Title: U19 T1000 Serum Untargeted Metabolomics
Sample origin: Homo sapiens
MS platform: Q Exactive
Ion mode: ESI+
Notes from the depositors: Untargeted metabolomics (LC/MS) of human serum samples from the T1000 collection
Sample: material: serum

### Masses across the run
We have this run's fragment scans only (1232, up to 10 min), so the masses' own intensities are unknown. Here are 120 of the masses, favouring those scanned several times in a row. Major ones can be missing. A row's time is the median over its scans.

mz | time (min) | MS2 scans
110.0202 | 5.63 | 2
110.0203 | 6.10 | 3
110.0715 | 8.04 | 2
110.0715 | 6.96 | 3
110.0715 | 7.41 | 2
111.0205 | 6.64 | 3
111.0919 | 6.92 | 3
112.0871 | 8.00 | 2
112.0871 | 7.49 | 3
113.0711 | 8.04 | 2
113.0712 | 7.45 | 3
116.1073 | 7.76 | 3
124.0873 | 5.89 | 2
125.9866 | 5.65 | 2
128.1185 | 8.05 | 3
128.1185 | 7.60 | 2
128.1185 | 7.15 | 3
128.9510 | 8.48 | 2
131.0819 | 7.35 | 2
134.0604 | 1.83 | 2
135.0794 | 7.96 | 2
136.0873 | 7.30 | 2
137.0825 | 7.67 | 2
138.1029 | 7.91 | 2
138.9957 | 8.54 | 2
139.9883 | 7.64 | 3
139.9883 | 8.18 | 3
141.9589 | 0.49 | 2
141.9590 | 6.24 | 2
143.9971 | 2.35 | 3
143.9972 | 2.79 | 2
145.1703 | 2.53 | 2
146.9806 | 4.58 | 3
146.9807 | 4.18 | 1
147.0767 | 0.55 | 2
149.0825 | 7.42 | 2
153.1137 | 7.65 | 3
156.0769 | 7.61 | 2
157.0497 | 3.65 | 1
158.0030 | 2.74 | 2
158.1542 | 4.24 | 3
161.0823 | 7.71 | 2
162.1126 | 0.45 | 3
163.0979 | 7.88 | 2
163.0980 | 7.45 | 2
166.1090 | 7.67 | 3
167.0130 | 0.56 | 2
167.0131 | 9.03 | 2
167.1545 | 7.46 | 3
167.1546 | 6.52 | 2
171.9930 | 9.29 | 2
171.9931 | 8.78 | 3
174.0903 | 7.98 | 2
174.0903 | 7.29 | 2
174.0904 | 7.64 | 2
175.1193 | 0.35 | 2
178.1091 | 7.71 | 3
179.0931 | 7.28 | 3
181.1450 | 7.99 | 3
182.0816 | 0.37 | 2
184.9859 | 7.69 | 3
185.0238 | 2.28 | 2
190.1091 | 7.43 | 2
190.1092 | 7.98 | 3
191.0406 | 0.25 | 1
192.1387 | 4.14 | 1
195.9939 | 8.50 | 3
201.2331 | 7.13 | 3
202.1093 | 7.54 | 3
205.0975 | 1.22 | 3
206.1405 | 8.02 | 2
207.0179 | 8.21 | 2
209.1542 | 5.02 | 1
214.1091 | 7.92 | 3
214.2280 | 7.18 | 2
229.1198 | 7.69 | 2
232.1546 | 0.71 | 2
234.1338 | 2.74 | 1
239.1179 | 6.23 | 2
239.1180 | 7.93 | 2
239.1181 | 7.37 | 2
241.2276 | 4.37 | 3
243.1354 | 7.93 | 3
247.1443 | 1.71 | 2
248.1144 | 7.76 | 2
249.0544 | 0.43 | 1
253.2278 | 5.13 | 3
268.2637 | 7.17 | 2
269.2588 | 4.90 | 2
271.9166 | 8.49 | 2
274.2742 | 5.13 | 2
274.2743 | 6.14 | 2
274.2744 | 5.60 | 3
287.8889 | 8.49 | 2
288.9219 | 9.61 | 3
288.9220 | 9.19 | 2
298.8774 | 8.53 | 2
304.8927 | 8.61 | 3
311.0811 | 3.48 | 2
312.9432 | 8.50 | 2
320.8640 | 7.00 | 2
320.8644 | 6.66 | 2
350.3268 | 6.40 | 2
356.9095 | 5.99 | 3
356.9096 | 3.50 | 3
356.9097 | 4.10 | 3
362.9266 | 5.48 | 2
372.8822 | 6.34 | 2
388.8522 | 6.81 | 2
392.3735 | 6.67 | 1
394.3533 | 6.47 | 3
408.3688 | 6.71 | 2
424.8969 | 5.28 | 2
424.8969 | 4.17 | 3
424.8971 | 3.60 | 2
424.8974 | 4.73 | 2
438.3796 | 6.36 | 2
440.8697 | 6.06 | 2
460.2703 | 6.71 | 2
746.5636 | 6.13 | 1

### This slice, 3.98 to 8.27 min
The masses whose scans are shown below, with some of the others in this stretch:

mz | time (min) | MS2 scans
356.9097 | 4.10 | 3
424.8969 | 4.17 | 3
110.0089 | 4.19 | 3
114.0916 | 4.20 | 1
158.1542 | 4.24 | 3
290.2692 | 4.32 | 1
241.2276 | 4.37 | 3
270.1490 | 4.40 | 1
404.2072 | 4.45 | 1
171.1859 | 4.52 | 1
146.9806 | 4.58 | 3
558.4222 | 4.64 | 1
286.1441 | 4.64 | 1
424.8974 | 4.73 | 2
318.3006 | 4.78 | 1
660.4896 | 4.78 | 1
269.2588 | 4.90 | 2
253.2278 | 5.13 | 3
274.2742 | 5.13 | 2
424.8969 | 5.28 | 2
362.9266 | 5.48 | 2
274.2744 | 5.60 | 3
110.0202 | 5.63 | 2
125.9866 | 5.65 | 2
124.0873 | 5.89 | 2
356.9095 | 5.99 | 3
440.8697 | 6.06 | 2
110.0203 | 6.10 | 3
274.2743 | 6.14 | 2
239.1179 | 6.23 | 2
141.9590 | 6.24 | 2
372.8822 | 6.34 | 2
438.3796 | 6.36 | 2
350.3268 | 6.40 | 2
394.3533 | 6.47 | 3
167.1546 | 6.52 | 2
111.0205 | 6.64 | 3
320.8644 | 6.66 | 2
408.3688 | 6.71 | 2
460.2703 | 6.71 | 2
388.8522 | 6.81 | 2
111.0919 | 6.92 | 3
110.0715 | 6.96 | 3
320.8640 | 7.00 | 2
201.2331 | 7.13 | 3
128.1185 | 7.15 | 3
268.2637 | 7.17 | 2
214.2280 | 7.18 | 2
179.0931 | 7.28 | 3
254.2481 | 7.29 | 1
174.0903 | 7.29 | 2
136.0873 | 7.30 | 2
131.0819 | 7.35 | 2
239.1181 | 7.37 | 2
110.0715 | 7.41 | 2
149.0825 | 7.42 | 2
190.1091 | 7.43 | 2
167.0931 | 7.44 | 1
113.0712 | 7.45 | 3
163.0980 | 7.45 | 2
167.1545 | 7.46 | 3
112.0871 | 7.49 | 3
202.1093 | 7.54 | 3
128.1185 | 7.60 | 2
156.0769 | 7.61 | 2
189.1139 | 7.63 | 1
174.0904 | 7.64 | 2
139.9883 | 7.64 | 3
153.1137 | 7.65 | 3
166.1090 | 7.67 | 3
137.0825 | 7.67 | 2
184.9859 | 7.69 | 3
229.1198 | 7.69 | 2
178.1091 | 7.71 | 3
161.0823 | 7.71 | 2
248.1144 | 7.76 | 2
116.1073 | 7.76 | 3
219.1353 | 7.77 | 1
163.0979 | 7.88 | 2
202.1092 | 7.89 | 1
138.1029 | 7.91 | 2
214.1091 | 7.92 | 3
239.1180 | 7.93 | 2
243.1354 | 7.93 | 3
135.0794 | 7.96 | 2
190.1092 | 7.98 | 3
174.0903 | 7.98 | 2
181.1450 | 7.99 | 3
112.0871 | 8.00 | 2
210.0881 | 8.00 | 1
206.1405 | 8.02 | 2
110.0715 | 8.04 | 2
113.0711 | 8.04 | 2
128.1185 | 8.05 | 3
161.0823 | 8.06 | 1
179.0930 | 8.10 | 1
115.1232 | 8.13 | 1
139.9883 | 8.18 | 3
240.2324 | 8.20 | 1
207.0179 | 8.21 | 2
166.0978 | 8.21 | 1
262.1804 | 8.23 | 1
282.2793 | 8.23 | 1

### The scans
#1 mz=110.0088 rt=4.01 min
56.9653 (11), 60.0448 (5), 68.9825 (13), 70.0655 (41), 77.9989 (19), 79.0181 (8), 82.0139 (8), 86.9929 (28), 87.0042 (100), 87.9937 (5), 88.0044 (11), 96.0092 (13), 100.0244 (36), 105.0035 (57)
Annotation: Reads as magnesium adduct ion (MgC3H4NO2+). (p = 0.94)

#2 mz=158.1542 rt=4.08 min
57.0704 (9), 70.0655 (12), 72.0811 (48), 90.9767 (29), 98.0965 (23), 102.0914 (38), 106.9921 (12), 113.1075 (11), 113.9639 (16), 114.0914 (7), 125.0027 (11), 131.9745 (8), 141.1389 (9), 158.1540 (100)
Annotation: Ion C9H20NO+, likely [M+H]+ of C9H19NO; structure open. (p = 0.90).
Assigned peaks: 57.0704 = C4H9+; 70.0655 = C4H8N+ (loss of C5H12O); 72.0811 = C4H10N+ (loss of C5H10O); 98.0965 = C6H12N+ (loss of C3H8O); 102.0914 = C5H12NO+ (loss of C4H8); 114.0914 = C6H12NO+ (loss of C3H8); 158.1540 = precursor
Candidates for C9H19NO [M+H]+, with the chance of each: 11% N-(2-methylpropyl)pentanamide, CCCCC(=O)NCC(C)C; 8% 3-methyl-N-(2-methylpropyl)butanamide, CC(C)CNC(=O)CC(C)C; 4% N,N-dibutylformamide, CCCCN(C=O)CCCC; 77% other

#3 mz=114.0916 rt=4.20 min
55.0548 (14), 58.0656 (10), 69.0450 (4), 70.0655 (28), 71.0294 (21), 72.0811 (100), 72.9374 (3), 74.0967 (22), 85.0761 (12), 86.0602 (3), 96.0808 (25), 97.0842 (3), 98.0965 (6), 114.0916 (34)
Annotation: Composition C6H12NO+; not identified further. (p = 1.00).
Assigned peaks: 55.0548 = C4H7+ (loss of C2H5NO); 58.0656 = C3H8N+ (loss of C3H4O); 70.0655 = C4H8N+ (loss of C2H4O); 72.0811 = C4H10N+ (loss of C2H2O); 96.0808 = C6H10N+ (loss of H2O); 114.0916 = precursor

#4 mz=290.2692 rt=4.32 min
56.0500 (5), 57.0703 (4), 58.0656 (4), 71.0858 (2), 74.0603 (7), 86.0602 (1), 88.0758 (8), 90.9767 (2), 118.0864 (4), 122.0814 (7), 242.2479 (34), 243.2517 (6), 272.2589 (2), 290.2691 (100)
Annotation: Composition C16H36NO3+; not identified further. (p = 0.99).
Assigned peaks: 56.0500 = C3H6N+; 57.0703 = C4H9+; 58.0656 = C3H8N+; 71.0858 = C5H11+; 74.0603 = C3H8NO+; 88.0758 = C4H10NO+; 118.0864 = C5H12NO2+; 122.0814 = C4H12NO3+; 242.2479 = C15H32NO+ (loss of CH4O2); 272.2589 = C16H34NO2+ (loss of H2O); 290.2691 = precursor

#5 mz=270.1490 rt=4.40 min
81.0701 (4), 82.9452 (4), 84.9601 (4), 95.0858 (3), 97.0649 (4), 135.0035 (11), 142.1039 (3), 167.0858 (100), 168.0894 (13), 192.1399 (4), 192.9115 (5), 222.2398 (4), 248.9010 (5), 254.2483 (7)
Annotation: Composition C17H20NO2+; not identified further. (p = 0.94).
Assigned peaks: 81.0701 = C6H9+; 167.0858 = C13H11+
Candidates for C17H16O2 [M+NH4]+, with the chance of each: 17% benzhydryl 2-methylprop-2-enoate, C=C(C)C(=O)OC(c1ccccc1)c1ccccc1; 5% benzhydryl cyclopropanecarboxylate, O=C(OC(c1ccccc1)c1ccccc1)C1CC1; 5% (4-phenylphenyl)methyl 2-methylprop-2-enoate, C=C(C)C(=O)OCc1ccc(-c2ccccc2)cc1; 5% benzhydryl (Z)-but-2-enoate, CC=CC(=O)OC(c1ccccc1)c1ccccc1; 4% (4-phenylphenyl)methyl but-2-enoate, CC=CC(=O)OCc1ccc(-c2ccccc2)cc1; 64% other

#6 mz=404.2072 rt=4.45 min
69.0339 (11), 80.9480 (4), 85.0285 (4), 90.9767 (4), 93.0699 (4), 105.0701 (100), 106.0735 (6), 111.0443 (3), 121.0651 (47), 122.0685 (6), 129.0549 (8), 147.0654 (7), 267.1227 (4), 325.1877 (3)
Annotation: Composition C22H30NO6+; not identified further. (p = 1.00).
Assigned peaks: 69.0339 = C4H5O+; 93.0699 = C7H9+; 105.0701 = C8H9+; 121.0651 = C8H9O+; 129.0549 = C6H9O3+; 147.0654 = C6H11O4+; 267.1227 = C14H19O5+

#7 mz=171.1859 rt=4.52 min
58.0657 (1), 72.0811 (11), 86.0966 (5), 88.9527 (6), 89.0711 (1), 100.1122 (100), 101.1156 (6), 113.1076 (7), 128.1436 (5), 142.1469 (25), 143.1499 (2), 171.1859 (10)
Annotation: Ion C10H23N2+, likely [M+H]+ of C10H22N2; structure open. (p = 0.88).
Assigned peaks: 72.0811 = C4H10N+ (loss of C6H13N); 86.0966 = C5H12N+ (loss of C5H11N); 100.1122 = C6H14N+ (loss of C4H9N); 113.1076 = C6H13N2+ (loss of C4H10); 128.1436 = C8H18N+ (loss of C2H5N); 171.1859 = precursor
Candidates for C10H22N2 [M+H]+, with the chance of each: 17% N,N,N',N'-tetraethylethene-1,2-diamine, CCN(C=CN(CC)CC)CC; 83% other

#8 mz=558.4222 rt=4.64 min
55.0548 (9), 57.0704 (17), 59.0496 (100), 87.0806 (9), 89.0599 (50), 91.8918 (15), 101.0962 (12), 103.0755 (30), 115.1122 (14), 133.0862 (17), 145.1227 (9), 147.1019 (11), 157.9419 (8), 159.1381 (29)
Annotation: Ion C27H60NO10+, likely [M+NH4]+ of C27H56O10; structure open. (p = 0.94). Likely class: Organooxygen compounds.
Assigned peaks: 55.0548 = C4H7+; 57.0704 = C4H9+; 59.0496 = C3H7O+; 87.0806 = C5H11O+; 89.0599 = C4H9O2+; 101.0962 = C6H13O+; 103.0755 = C5H11O2+; 115.1122 = C7H15O+; 133.0862 = C6H13O3+; 145.1227 = C8H17O2+; 147.1019 = C7H15O3+; 159.1381 = C9H19O2+

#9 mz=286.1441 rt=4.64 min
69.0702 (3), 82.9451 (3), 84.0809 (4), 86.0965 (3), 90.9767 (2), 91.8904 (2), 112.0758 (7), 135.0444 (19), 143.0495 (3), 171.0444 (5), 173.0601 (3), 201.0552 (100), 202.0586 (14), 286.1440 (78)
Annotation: Neutral formula C17H19NO3 ([M+H]+); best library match Piperine, SMILES O=C(C=CC=Cc1ccc2c(c1)OCO2)N1CCCCC1.
Assigned peaks: 84.0809 = C5H10N+ tetrahydropyridinium (piperidine type); 86.0965 = C5H12N+; 112.0758 = C6H10NO+; 135.0444 = C8H7O2+; 143.0495 = C10H7O+; 171.0444 = C11H7O2+; 173.0601 = C11H9O2+; 201.0552 = C12H9O3+ (loss of C5H11N); 286.1440 = precursor

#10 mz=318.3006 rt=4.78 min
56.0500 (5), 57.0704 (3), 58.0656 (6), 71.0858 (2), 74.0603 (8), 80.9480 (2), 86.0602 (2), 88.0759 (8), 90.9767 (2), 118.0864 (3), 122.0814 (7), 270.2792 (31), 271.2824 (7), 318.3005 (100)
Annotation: Composition C18H40NO3+; not identified further. (p = 0.98). Likely class: Organonitrogen compounds.
Assigned peaks: 56.0500 = C3H6N+; 57.0704 = C4H9+; 58.0656 = C3H8N+; 71.0858 = C5H11+; 74.0603 = C3H8NO+; 86.0602 = C4H8NO+; 88.0759 = C4H10NO+; 118.0864 = C5H12NO2+; 122.0814 = C4H12NO3+; 270.2792 = C17H36NO+ (loss of CH4O2); 318.3005 = precursor

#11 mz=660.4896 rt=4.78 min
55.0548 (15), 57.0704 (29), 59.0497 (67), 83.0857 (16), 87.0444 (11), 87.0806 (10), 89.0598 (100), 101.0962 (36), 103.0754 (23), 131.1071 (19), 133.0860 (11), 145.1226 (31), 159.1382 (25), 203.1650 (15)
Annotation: Ion C32H70NO12+, likely [M+NH4]+ of C32H66O12; structure open. (p = 0.98). Likely class: Organooxygen compounds.
Assigned peaks: 55.0548 = C4H7+; 57.0704 = C4H9+; 59.0497 = C3H7O+; 83.0857 = C6H11+; 87.0444 = C4H7O2+; 87.0806 = C5H11O+; 89.0598 = C4H9O2+; 101.0962 = C6H13O+; 103.0754 = C5H11O2+; 131.1071 = C7H15O2+; 133.0860 = C6H13O3+; 145.1226 = C8H17O2+; 159.1382 = C9H19O2+; 203.1650 = C11H23O3+

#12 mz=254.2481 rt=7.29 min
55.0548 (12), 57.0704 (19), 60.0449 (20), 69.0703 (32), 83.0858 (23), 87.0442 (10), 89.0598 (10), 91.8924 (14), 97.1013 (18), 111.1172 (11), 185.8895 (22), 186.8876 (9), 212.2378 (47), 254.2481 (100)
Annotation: Composition C16H32NO+; not identified further. (p = 1.00).
Assigned peaks: 55.0548 = C4H7+; 57.0704 = C4H9+; 60.0449 = C2H6NO+; 69.0703 = C5H9+; 83.0858 = C6H11+; 97.1013 = C7H13+; 111.1172 = C8H15+; 212.2378 = C14H30N+ (loss of C2H2O); 254.2481 = precursor
Candidates, with the chance of each: 11% N-[(Z)-tetradec-9-enyl]acetamide, CCCCC=CCCCCCCCCNC(C)=O as [M+H]+; 11% N-(3-hydroxytetradecan-2-yl)acetamide, CCCCCCCCCCCC(O)C(C)NC(C)=O as [M+H-H2O]+; 78% other

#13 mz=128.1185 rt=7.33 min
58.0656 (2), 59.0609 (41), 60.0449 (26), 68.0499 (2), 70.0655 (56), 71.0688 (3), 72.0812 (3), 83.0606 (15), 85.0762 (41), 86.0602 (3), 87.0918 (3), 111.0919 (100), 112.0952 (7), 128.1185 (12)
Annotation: Composition C6H14N3+; not identified further. (p = 1.00).
Assigned peaks: 59.0609 = C2H7N2+ (loss of C4H7N); 70.0655 = C4H8N+ (loss of C2H6N2); 83.0606 = C4H7N2+ (loss of C2H7N); 85.0762 = C4H9N2+ (loss of C2H5N); 111.0919 = C6H11N2+ (loss of NH3); 128.1185 = precursor
Candidates for C6H13N3 [M+H]+, with the chance of each: 10% 2-(2-methyl-4,5-dihydroimidazol-1-yl)ethanamine, CC1=NCCN1CCN; 90% other

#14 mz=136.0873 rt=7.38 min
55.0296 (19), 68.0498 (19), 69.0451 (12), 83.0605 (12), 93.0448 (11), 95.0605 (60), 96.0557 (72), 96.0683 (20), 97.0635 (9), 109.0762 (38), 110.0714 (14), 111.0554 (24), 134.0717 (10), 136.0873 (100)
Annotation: Composition C7H10N3+; not identified further. (p = 0.94).
Assigned peaks: 55.0296 = C2H3N2+ (loss of C5H7N); 68.0498 = C4H6N+ (loss of C3H4N2); 69.0451 = C3H5N2+ (loss of C4H5N); 83.0605 = C4H7N2+ (loss of C3H3N); 93.0448 = C5H5N2+ (loss of C2H5N); 95.0605 = C5H7N2+ (loss of C2H3N); 96.0557 = C4H6N3+ (loss of C3H4); 109.0762 = C6H9N2+ (loss of HCN); 110.0714 = C5H8N3+ (loss of C2H2); 136.0873 = precursor

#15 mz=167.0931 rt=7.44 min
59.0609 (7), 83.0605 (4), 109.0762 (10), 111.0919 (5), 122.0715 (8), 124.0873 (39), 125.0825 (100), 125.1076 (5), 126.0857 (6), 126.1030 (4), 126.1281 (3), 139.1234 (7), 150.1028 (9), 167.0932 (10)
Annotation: Composition C7H11N4O+; not identified further. (p = 0.98).
Assigned peaks: 59.0609 = C2H7N2+; 83.0605 = C4H7N2+ (loss of C3H4N2O); 109.0762 = C6H9N2+ (loss of CH2N2O); 111.0919 = C6H11N2+ (loss of CN2O); 122.0715 = C6H8N3+ (loss of CH3NO); 124.0873 = C6H10N3+ (loss of HNCO); 125.0825 = C5H9N4+ (loss of C2H2O); 167.0932 = precursor

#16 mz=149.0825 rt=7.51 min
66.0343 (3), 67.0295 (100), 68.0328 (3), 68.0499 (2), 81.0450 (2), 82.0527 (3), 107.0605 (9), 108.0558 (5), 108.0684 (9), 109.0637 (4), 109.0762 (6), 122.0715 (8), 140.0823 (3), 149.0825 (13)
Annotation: Composition C7H9N4+; not identified further. (p = 1.00).
Assigned peaks: 67.0295 = C3H3N2+ (loss of C4H6N2); 107.0605 = C6H7N2+ (loss of CH2N2); 108.0558 = C5H6N3+ (loss of C2H3N); 109.0762 = C6H9N2+ (loss of CN2); 122.0715 = C6H8N3+ (loss of HCN); 149.0825 = precursor

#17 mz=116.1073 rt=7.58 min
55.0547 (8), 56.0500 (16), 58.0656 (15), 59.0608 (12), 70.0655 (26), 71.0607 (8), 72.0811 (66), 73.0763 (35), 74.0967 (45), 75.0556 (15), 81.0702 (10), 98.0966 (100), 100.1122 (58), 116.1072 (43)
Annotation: Composition C6H14NO+; not identified further. (p = 1.00).
Assigned peaks: 55.0547 = C4H7+ (loss of C2H7NO); 56.0500 = C3H6N+ (loss of C3H8O); 58.0656 = C3H8N+ (loss of C3H6O); 70.0655 = C4H8N+ (loss of C2H6O); 72.0811 = C4H10N+ (loss of C2H4O); 74.0967 = C4H12N+ (loss of C2H2O); 81.0702 = C6H9+ (loss of H2O + NH3); 98.0966 = C6H12N+ (loss of H2O); 116.1072 = precursor

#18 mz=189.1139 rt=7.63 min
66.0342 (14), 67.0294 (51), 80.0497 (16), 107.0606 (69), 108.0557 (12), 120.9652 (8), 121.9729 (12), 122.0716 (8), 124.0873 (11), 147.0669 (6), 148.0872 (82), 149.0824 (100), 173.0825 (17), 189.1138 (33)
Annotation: Ion formula probably C10H13N4+. (p = 0.69).
Assigned peaks: 66.0342 = C4H4N+; 67.0294 = C3H3N2+; 80.0497 = C5H6N+; 107.0606 = C6H7N2+ (loss of C4H6N2); 108.0557 = C5H6N3+ (loss of C5H7N); 122.0716 = C6H8N3+ (loss of C4H5N); 124.0873 = C6H10N3+ (loss of C4H3N); 147.0669 = C7H7N4+ (loss of C3H6); 148.0872 = C8H10N3+ (loss of C2H3N); 149.0824 = C7H9N4+ (loss of C3H4); 173.0825 = C9H9N4+ (loss of CH4); 189.1138 = precursor

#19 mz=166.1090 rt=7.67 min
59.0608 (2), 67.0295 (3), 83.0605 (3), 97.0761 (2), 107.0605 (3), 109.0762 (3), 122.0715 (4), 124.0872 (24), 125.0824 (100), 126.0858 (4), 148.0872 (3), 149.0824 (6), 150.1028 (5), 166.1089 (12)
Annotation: Composition C7H12N5+; not identified further. (p = 1.00).
Assigned peaks: 124.0872 = C6H10N3+ (loss of CH2N2); 125.0824 = C5H9N4+ (loss of C2H3N); 149.0824 = C7H9N4+ (loss of NH3); 166.1089 = precursor

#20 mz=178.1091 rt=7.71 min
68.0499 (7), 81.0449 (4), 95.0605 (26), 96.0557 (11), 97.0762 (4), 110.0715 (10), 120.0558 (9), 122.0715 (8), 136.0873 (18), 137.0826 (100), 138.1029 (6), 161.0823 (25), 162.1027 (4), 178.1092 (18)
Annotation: Composition C8H12N5+; not identified further. (p = 1.00).
Assigned peaks: 68.0499 = C4H6N+; 81.0449 = C4H5N2+ (loss of C4H7N3); 95.0605 = C5H7N2+ (loss of C3H5N3); 96.0557 = C4H6N3+ (loss of C4H6N2); 97.0762 = C5H9N2+ (loss of C3H3N3); 110.0715 = C5H8N3+ (loss of C3H4N2); 120.0558 = C6H6N3+ (loss of C2H6N2); 122.0715 = C6H8N3+ (loss of C2H4N2); 136.0873 = C7H10N3+ (loss of CH2N2); 137.0826 = C6H9N4+ (loss of C2H3N); 138.1029 = C7H12N3+ (loss of CN2); 161.0823 = C8H9N4+ (loss of NH3); 178.1092 = precursor

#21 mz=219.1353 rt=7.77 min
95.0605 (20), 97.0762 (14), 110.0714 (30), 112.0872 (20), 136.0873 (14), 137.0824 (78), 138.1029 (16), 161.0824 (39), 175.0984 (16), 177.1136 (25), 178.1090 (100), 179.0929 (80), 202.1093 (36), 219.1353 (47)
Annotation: Composition C10H15N6+; not identified further. (p = 0.97).
Assigned peaks: 95.0605 = C5H7N2+; 97.0762 = C5H9N2+; 110.0714 = C5H8N3+; 112.0872 = C5H10N3+; 136.0873 = C7H10N3+ (loss of C3H5N3); 137.0824 = C6H9N4+ (loss of C4H6N2); 138.1029 = C7H12N3+ (loss of C3H3N3); 161.0824 = C8H9N4+ (loss of C2H6N2); 175.0984 = C9H11N4+ (loss of CH4N2); 178.1090 = C8H12N5+ (loss of C2H3N); 202.1093 = C10H12N5+ (loss of NH3); 219.1353 = precursor

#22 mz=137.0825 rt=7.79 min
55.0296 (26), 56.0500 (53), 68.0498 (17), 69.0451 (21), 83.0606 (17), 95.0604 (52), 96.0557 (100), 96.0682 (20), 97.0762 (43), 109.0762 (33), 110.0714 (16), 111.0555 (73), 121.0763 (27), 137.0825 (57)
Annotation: Composition C6H9N4+; not identified further. (p = 0.96).
Assigned peaks: 55.0296 = C2H3N2+ (loss of C4H6N2); 56.0500 = C3H6N+ (loss of C3H3N3); 68.0498 = C4H6N+ (loss of C2H3N3); 69.0451 = C3H5N2+ (loss of C3H4N2); 83.0606 = C4H7N2+ (loss of C2H2N2); 95.0604 = C5H7N2+ (loss of CH2N2); 96.0557 = C4H6N3+ (loss of C2H3N); 97.0762 = C5H9N2+ (loss of CN2); 110.0714 = C5H8N3+ (loss of HCN); 137.0825 = precursor

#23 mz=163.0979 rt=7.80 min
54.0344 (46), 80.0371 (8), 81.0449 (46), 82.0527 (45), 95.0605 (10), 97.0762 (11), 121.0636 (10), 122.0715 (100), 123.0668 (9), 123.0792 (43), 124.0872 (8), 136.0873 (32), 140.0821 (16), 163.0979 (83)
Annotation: Composition C8H11N4+; not identified further. (p = 1.00).
Assigned peaks: 54.0344 = C3H4N+; 81.0449 = C4H5N2+ (loss of C4H6N2); 95.0605 = C5H7N2+ (loss of C3H4N2); 97.0762 = C5H9N2+ (loss of C3H2N2); 122.0715 = C6H8N3+ (loss of C2H3N); 123.0668 = C5H7N4+ (loss of C3H4); 123.0792 = C6H9N3+•; 124.0872 = C6H10N3+ (loss of C2HN); 136.0873 = C7H10N3+ (loss of HCN); 163.0979 = precursor

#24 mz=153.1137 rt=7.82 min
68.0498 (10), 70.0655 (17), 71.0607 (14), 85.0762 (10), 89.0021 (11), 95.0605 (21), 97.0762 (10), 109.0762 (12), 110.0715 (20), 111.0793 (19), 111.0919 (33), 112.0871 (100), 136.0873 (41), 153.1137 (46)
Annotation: Composition C7H13N4+; not identified further. (p = 1.00).
Assigned peaks: 68.0498 = C4H6N+ (loss of C3H7N3); 70.0655 = C4H8N+ (loss of C3H5N3); 71.0607 = C3H7N2+ (loss of C4H6N2); 85.0762 = C4H9N2+ (loss of C3H4N2); 95.0605 = C5H7N2+ (loss of C2H6N2); 97.0762 = C5H9N2+ (loss of C2H4N2); 109.0762 = C6H9N2+ (loss of CH4N2); 110.0715 = C5H8N3+ (loss of C2H5N); 111.0919 = C6H11N2+ (loss of CH2N2); 112.0871 = C5H10N3+ (loss of C2H3N); 136.0873 = C7H10N3+ (loss of NH3); 153.1137 = precursor

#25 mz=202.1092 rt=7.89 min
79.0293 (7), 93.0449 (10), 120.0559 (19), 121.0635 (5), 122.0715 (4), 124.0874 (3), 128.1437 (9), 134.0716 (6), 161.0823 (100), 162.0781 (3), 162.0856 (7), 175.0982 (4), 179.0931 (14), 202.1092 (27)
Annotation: Composition C10H12N5+; not identified further. (p = 0.99).
Assigned peaks: 79.0293 = C4H3N2+; 93.0449 = C5H5N2+; 120.0559 = C6H6N3+ (loss of C4H6N2); 134.0716 = C7H8N3+ (loss of C3H4N2); 161.0823 = C8H9N4+ (loss of C2H3N); 202.1092 = precursor

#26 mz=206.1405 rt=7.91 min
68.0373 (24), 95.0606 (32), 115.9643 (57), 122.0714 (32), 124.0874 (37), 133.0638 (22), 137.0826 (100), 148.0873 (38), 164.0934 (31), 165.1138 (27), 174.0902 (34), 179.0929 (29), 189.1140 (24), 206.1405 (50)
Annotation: Composition C10H16N5+; not identified further. This ion alone may not settle the call. (p = 0.91).
Assigned peaks: 95.0606 = C5H7N2+; 122.0714 = C6H8N3+ (loss of C4H8N2); 124.0874 = C6H10N3+ (loss of C4H6N2); 133.0638 = C7H7N3+•; 137.0826 = C6H9N4+ (loss of C4H7N); 148.0873 = C8H10N3+ (loss of C2H6N2); 164.0934 = C7H10N5+ (loss of C3H6); 165.1138 = C8H13N4+ (loss of C2H3N); 174.0902 = C9H10N4+•; 189.1140 = C10H13N4+ (loss of NH3); 206.1405 = precursor

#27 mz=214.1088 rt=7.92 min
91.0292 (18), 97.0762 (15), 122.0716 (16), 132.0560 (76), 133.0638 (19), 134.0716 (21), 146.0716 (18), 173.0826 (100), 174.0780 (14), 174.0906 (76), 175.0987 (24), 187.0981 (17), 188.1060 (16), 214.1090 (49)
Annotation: Composition C11H12N5+; not identified further. (p = 0.96).
Assigned peaks: 91.0292 = C5H3N2+; 97.0762 = C5H9N2+; 122.0716 = C6H8N3+ (loss of C5H4N2); 132.0560 = C7H6N3+ (loss of C4H6N2); 133.0638 = C7H7N3+•; 134.0716 = C7H8N3+ (loss of C4H4N2); 146.0716 = C8H8N3+ (loss of C3H4N2); 173.0826 = C9H9N4+ (loss of C2H3N); 174.0780 = C8H8N5+ (loss of C3H4); 174.0906 = C9H10N4+•; 175.0987 = C9H11N4+ (loss of C2HN); 187.0981 = C10H11N4+ (loss of HCN); 188.1060 = C10H12N4+•; 214.1090 = precursor

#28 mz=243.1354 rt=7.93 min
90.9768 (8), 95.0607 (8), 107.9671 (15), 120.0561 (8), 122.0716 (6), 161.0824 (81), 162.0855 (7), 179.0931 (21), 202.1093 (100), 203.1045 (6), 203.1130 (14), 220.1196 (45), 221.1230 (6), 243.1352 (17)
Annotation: Composition C12H15N6+; not identified further. This ion alone may not settle the call. (p = 0.97).
Assigned peaks: 95.0607 = C5H7N2+; 120.0561 = C6H6N3+; 122.0716 = C6H8N3+; 161.0824 = C8H9N4+ (loss of C4H6N2); 202.1093 = C10H12N5+ (loss of C2H3N); 203.1045 = C9H11N6+ (loss of C3H4); 243.1352 = precursor

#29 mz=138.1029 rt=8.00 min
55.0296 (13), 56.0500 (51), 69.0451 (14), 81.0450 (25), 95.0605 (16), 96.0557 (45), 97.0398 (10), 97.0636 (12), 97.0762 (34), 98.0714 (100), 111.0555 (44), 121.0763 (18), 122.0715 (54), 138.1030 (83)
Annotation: Composition C7H12N3+; not identified further. (p = 0.96).
Assigned peaks: 55.0296 = C2H3N2+ (loss of C5H9N); 56.0500 = C3H6N+ (loss of C4H6N2); 69.0451 = C3H5N2+ (loss of C4H7N); 81.0450 = C4H5N2+ (loss of C3H7N); 95.0605 = C5H7N2+ (loss of C2H5N); 96.0557 = C4H6N3+ (loss of C3H6); 97.0762 = C5H9N2+ (loss of C2H3N); 98.0714 = C4H8N3+ (loss of C3H4); 121.0763 = C7H9N2+ (loss of NH3); 122.0715 = C6H8N3+ (loss of CH4); 138.1030 = precursor

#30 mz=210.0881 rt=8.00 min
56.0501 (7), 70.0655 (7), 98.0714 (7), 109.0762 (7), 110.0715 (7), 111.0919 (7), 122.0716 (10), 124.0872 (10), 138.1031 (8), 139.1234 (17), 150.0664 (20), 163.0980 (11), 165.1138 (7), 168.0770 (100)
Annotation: Composition C9H12N3O3+; not identified further. (p = 0.99).
Assigned peaks: 56.0501 = C3H6N+; 70.0655 = C4H8N+; 98.0714 = C4H8N3+; 109.0762 = C6H9N2+; 110.0715 = C5H8N3+; 111.0919 = C6H11N2+ (loss of C3HNO3); 122.0716 = C6H8N3+ (loss of C3H4O3); 124.0872 = C6H10N3+ (loss of C3H2O3); 138.1031 = C7H12N3+ (loss of C2O3); 150.0664 = C7H8N3O+ (loss of C2H4O2); 168.0770 = C7H10N3O2+ (loss of C2H2O)

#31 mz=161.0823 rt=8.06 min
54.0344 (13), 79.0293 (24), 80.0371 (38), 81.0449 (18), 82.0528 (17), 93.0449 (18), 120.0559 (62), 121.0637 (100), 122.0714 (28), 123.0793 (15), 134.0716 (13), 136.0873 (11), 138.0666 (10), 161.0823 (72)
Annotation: Composition C8H9N4+; not identified further. (p = 1.00).
Assigned peaks: 54.0344 = C3H4N+; 79.0293 = C4H3N2+ (loss of C4H6N2); 80.0371 = C4H4N2+•; 81.0449 = C4H5N2+ (loss of C4H4N2); 93.0449 = C5H5N2+ (loss of C3H4N2); 120.0559 = C6H6N3+ (loss of C2H3N); 121.0637 = C6H7N3+•; 122.0714 = C6H8N3+ (loss of C2HN); 134.0716 = C7H8N3+ (loss of HCN); 161.0823 = precursor

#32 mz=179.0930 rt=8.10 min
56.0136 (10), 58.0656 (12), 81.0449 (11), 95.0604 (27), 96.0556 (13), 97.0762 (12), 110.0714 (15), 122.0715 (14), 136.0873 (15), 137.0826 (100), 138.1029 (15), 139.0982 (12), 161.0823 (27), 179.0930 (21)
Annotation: Composition C8H11N4O+; not identified further. (p = 0.96).
Assigned peaks: 56.0136 = C2H2NO+; 58.0656 = C3H8N+; 81.0449 = C4H5N2+ (loss of C4H6N2O); 95.0604 = C5H7N2+ (loss of C3H4N2O); 96.0556 = C4H6N3+ (loss of C4H5NO); 97.0762 = C5H9N2+ (loss of C3H2N2O); 110.0714 = C5H8N3+ (loss of C3H3NO); 122.0715 = C6H8N3+ (loss of C2H3NO); 136.0873 = C7H10N3+ (loss of HNCO); 137.0826 = C6H9N4+ (loss of C2H2O); 161.0823 = C8H9N4+ (loss of H2O); 179.0930 = precursor

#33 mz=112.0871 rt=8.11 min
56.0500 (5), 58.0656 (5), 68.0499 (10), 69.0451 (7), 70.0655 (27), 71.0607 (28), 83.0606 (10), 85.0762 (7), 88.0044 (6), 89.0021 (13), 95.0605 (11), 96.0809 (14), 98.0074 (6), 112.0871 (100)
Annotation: Composition C5H10N3+; not identified further. (p = 1.00).
Assigned peaks: 56.0500 = C3H6N+ (loss of C2H4N2); 58.0656 = C3H8N+ (loss of C2H2N2); 68.0499 = C4H6N+ (loss of CH4N2); 69.0451 = C3H5N2+ (loss of C2H5N); 70.0655 = C4H8N+ (loss of CH2N2); 71.0607 = C3H7N2+ (loss of C2H3N); 83.0606 = C4H7N2+ (loss of CH3N); 85.0762 = C4H9N2+ (loss of HCN); 95.0605 = C5H7N2+ (loss of NH3); 112.0871 = precursor

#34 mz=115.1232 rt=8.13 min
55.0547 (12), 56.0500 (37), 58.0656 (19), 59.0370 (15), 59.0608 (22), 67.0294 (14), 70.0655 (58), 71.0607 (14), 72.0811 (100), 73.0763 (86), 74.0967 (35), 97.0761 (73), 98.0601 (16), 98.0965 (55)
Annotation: Composition C6H15N2+; not identified further. (p = 1.00).
Assigned peaks: 55.0547 = C4H7+ (loss of C2H8N2); 56.0500 = C3H6N+ (loss of C3H9N); 58.0656 = C3H8N+ (loss of C3H7N); 59.0608 = C2H7N2+ (loss of C4H8); 70.0655 = C4H8N+ (loss of C2H7N); 71.0607 = C3H7N2+ (loss of C3H8); 72.0811 = C4H10N+ (loss of C2H5N); 73.0763 = C3H9N2+ (loss of C3H6); 74.0967 = C4H12N+ (loss of C2H3N); 98.0965 = C6H12N+ (loss of NH3)

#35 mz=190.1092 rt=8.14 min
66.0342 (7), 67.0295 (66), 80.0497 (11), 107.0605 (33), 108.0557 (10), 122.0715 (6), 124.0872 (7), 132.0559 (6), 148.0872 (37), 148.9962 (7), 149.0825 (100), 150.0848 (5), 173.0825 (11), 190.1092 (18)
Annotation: Composition C9H12N5+; not identified further. (p = 0.99).
Assigned peaks: 66.0342 = C4H4N+; 67.0295 = C3H3N2+; 80.0497 = C5H6N+; 107.0605 = C6H7N2+ (loss of C3H5N3); 108.0557 = C5H6N3+ (loss of C4H6N2); 122.0715 = C6H8N3+ (loss of C3H4N2); 124.0872 = C6H10N3+ (loss of C3H2N2); 132.0559 = C7H6N3+ (loss of C2H6N2); 148.0872 = C8H10N3+ (loss of CH2N2); 149.0825 = C7H9N4+ (loss of C2H3N); 173.0825 = C9H9N4+ (loss of NH3); 190.1092 = precursor

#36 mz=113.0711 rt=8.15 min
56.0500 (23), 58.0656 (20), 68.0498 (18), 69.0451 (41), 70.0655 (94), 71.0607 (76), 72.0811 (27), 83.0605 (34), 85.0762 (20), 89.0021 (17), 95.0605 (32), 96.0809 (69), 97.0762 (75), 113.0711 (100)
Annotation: Composition C5H9N2O+; not identified further. (p = 1.00).
Assigned peaks: 56.0500 = C3H6N+ (loss of C2H3NO); 58.0656 = C3H8N+ (loss of C2HNO); 68.0498 = C4H6N+ (loss of CH3NO); 69.0451 = C3H5N2+ (loss of C2H4O); 70.0655 = C4H8N+ (loss of HNCO); 71.0607 = C3H7N2+ (loss of C2H2O); 83.0605 = C4H7N2+ (loss of CH2O); 85.0762 = C4H9N2+ (loss of CO); 95.0605 = C5H7N2+ (loss of H2O); 113.0711 = precursor

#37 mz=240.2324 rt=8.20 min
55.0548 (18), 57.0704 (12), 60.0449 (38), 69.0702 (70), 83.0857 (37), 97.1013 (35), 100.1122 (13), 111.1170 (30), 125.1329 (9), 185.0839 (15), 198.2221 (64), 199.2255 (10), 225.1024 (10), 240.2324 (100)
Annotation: Composition C15H30NO+; not identified further. (p = 1.00).
Assigned peaks: 55.0548 = C4H7+; 57.0704 = C4H9+; 60.0449 = C2H6NO+; 69.0702 = C5H9+; 83.0857 = C6H11+; 97.1013 = C7H13+; 100.1122 = C6H14N+; 111.1170 = C8H15+; 125.1329 = C9H17+; 198.2221 = C13H28N+ (loss of C2H2O); 240.2324 = precursor

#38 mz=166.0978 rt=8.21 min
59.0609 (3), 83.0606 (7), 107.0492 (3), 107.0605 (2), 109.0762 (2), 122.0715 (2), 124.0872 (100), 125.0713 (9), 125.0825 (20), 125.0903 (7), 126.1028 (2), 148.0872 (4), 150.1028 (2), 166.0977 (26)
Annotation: Ion C8H12N3O+, likely [M+H]+ of C8H11N3O; structure open. (p = 0.90).
Assigned peaks: 83.0606 = C4H7N2+ (loss of C4H5NO); 124.0872 = C6H10N3+ (loss of C2H2O); 125.0713 = C6H9N2O+ (loss of C2H3N); 166.0977 = precursor
Candidates for C8H11N3O [M+H]+, with the chance of each: 9% N-(2,5-dimethylpyrimidin-4-yl)acetamide, CC(=O)Nc1nc(C)ncc1C (in silico); 4% CC(=O)Nc1cnc(C)nc1C (in silico); 4% CC(=O)Nc1nc(C)cnc1C (in silico); 83% other

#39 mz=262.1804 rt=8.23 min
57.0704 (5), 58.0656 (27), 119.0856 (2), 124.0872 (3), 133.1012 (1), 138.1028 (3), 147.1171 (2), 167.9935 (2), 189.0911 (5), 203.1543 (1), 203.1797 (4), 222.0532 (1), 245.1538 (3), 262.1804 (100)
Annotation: Composition C16H24NO2+; not identified further. (p = 1.00).
Assigned peaks: 57.0704 = C4H9+; 58.0656 = C3H8N+; 119.0856 = C9H11+; 133.1012 = C10H13+; 147.1171 = C11H15+; 189.0911 = C12H13O2+ (loss of C4H11N); 203.1797 = C15H23+ (loss of CHNO2); 245.1538 = C16H21O2+ (loss of NH3); 262.1804 = precursor

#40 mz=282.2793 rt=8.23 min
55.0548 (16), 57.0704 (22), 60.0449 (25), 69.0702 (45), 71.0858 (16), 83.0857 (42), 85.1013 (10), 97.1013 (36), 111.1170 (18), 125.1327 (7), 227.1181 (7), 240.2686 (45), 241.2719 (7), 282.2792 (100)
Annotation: Composition C18H36NO+; not identified further. (p = 1.00).
Assigned peaks: 55.0548 = C4H7+; 57.0704 = C4H9+; 60.0449 = C2H6NO+; 69.0702 = C5H9+; 71.0858 = C5H11+; 83.0857 = C6H11+; 85.1013 = C6H13+; 97.1013 = C7H13+; 111.1170 = C8H15+; 125.1327 = C9H17+; 240.2686 = C16H34N+ (loss of C2H2O); 282.2792 = precursor
Candidates, with the chance of each: 44% N-[(E)-hexadec-2-enyl]acetamide, CCCCCCCCCCCCCC=CCNC(C)=O as [M+H]+; 8% N-[(2S,3R)-3-hydroxyhexadecan-2-yl]acetamide, CCCCCCCCCCCCCC(O)C(C)NC(C)=O as [M+H-H2O]+; 48% other

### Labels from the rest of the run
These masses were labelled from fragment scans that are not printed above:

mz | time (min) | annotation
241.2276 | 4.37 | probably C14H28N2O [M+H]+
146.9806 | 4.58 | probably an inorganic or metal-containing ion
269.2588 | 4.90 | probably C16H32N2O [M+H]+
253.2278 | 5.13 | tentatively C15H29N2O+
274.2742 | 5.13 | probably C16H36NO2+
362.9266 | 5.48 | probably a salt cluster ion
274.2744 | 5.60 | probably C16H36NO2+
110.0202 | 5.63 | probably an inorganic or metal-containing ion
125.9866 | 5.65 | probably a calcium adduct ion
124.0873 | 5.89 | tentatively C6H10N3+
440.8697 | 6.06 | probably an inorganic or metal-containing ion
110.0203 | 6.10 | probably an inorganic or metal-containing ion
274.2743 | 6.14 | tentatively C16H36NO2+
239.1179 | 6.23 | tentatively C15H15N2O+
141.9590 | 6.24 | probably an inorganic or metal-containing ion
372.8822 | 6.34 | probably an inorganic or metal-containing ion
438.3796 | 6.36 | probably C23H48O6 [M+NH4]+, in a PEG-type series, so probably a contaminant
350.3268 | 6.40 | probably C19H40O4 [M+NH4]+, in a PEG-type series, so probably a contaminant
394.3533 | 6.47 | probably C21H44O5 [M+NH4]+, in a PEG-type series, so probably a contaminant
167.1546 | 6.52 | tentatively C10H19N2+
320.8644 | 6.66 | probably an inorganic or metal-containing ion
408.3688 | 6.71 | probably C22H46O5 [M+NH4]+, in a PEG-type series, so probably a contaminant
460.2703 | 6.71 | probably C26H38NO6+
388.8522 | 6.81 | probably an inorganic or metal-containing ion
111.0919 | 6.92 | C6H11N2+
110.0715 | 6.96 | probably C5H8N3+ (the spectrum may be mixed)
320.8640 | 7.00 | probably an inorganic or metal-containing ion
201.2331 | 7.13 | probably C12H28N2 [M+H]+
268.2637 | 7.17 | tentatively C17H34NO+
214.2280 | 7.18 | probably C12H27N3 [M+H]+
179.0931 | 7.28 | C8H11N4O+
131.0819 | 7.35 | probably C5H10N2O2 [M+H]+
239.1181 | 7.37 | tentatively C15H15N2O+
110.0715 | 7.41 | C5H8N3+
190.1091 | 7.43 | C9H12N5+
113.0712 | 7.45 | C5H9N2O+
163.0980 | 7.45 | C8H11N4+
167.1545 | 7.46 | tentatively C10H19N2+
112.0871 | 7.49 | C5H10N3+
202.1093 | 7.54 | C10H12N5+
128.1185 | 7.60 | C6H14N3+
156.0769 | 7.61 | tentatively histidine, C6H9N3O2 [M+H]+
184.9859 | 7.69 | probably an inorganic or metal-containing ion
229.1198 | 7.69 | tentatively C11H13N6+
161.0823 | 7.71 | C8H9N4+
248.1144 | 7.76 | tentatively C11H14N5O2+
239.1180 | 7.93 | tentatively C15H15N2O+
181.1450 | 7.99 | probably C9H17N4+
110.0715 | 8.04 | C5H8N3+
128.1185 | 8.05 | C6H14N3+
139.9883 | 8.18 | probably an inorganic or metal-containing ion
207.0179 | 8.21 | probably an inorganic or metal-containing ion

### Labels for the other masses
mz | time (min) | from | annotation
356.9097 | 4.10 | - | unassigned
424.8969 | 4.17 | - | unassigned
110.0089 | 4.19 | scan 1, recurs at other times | probably a magnesium adduct ion (perhaps background, or a peak's tail)
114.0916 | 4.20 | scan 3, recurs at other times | C6H12NO+ (perhaps background, or a peak's tail)
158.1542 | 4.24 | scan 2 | probably C9H19NO [M+H]+
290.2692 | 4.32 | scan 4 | C16H36NO3+
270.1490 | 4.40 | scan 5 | C17H20NO2+
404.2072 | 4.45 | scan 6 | C22H30NO6+
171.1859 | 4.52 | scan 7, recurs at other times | probably C10H22N2 [M+H]+ (perhaps background, or a peak's tail)
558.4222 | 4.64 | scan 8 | probably C27H56O10 [M+NH4]+
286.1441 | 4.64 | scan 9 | putatively Piperine, C17H19NO3 [M+H]+
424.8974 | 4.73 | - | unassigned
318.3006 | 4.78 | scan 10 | C18H40NO3+
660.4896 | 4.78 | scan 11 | probably C32H66O12 [M+NH4]+
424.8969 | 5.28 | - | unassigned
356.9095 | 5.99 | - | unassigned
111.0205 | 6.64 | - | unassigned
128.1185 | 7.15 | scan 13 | C6H14N3+
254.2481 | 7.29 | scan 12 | C16H32NO+
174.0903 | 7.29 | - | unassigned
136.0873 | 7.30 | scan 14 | C7H10N3+
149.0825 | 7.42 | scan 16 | C7H9N4+
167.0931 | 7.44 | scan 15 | C7H11N4O+
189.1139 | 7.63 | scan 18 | tentatively C10H13N4+
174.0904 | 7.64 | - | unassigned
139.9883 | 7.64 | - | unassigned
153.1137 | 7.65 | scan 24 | C7H13N4+
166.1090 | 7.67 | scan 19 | C7H12N5+
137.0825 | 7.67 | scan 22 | C6H9N4+
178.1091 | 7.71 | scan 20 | C8H12N5+
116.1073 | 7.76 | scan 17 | C6H14NO+
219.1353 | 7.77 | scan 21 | C10H15N6+
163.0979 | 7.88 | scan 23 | C8H11N4+
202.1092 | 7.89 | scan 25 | C10H12N5+
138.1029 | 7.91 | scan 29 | C7H12N3+
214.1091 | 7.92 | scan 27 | C11H12N5+
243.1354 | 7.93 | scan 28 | probably C12H15N6+
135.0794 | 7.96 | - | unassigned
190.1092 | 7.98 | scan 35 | C9H12N5+
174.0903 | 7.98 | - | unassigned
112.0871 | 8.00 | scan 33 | C5H10N3+
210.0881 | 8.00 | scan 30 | C9H12N3O3+
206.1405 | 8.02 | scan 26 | probably C10H16N5+
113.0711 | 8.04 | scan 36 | C5H9N2O+
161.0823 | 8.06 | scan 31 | C8H9N4+
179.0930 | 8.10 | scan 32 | C8H11N4O+
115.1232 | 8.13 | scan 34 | C6H15N2+
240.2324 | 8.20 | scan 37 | C15H30NO+
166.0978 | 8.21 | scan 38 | probably C8H11N3O [M+H]+
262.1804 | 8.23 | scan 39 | C16H24NO2+
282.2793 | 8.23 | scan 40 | C18H36NO+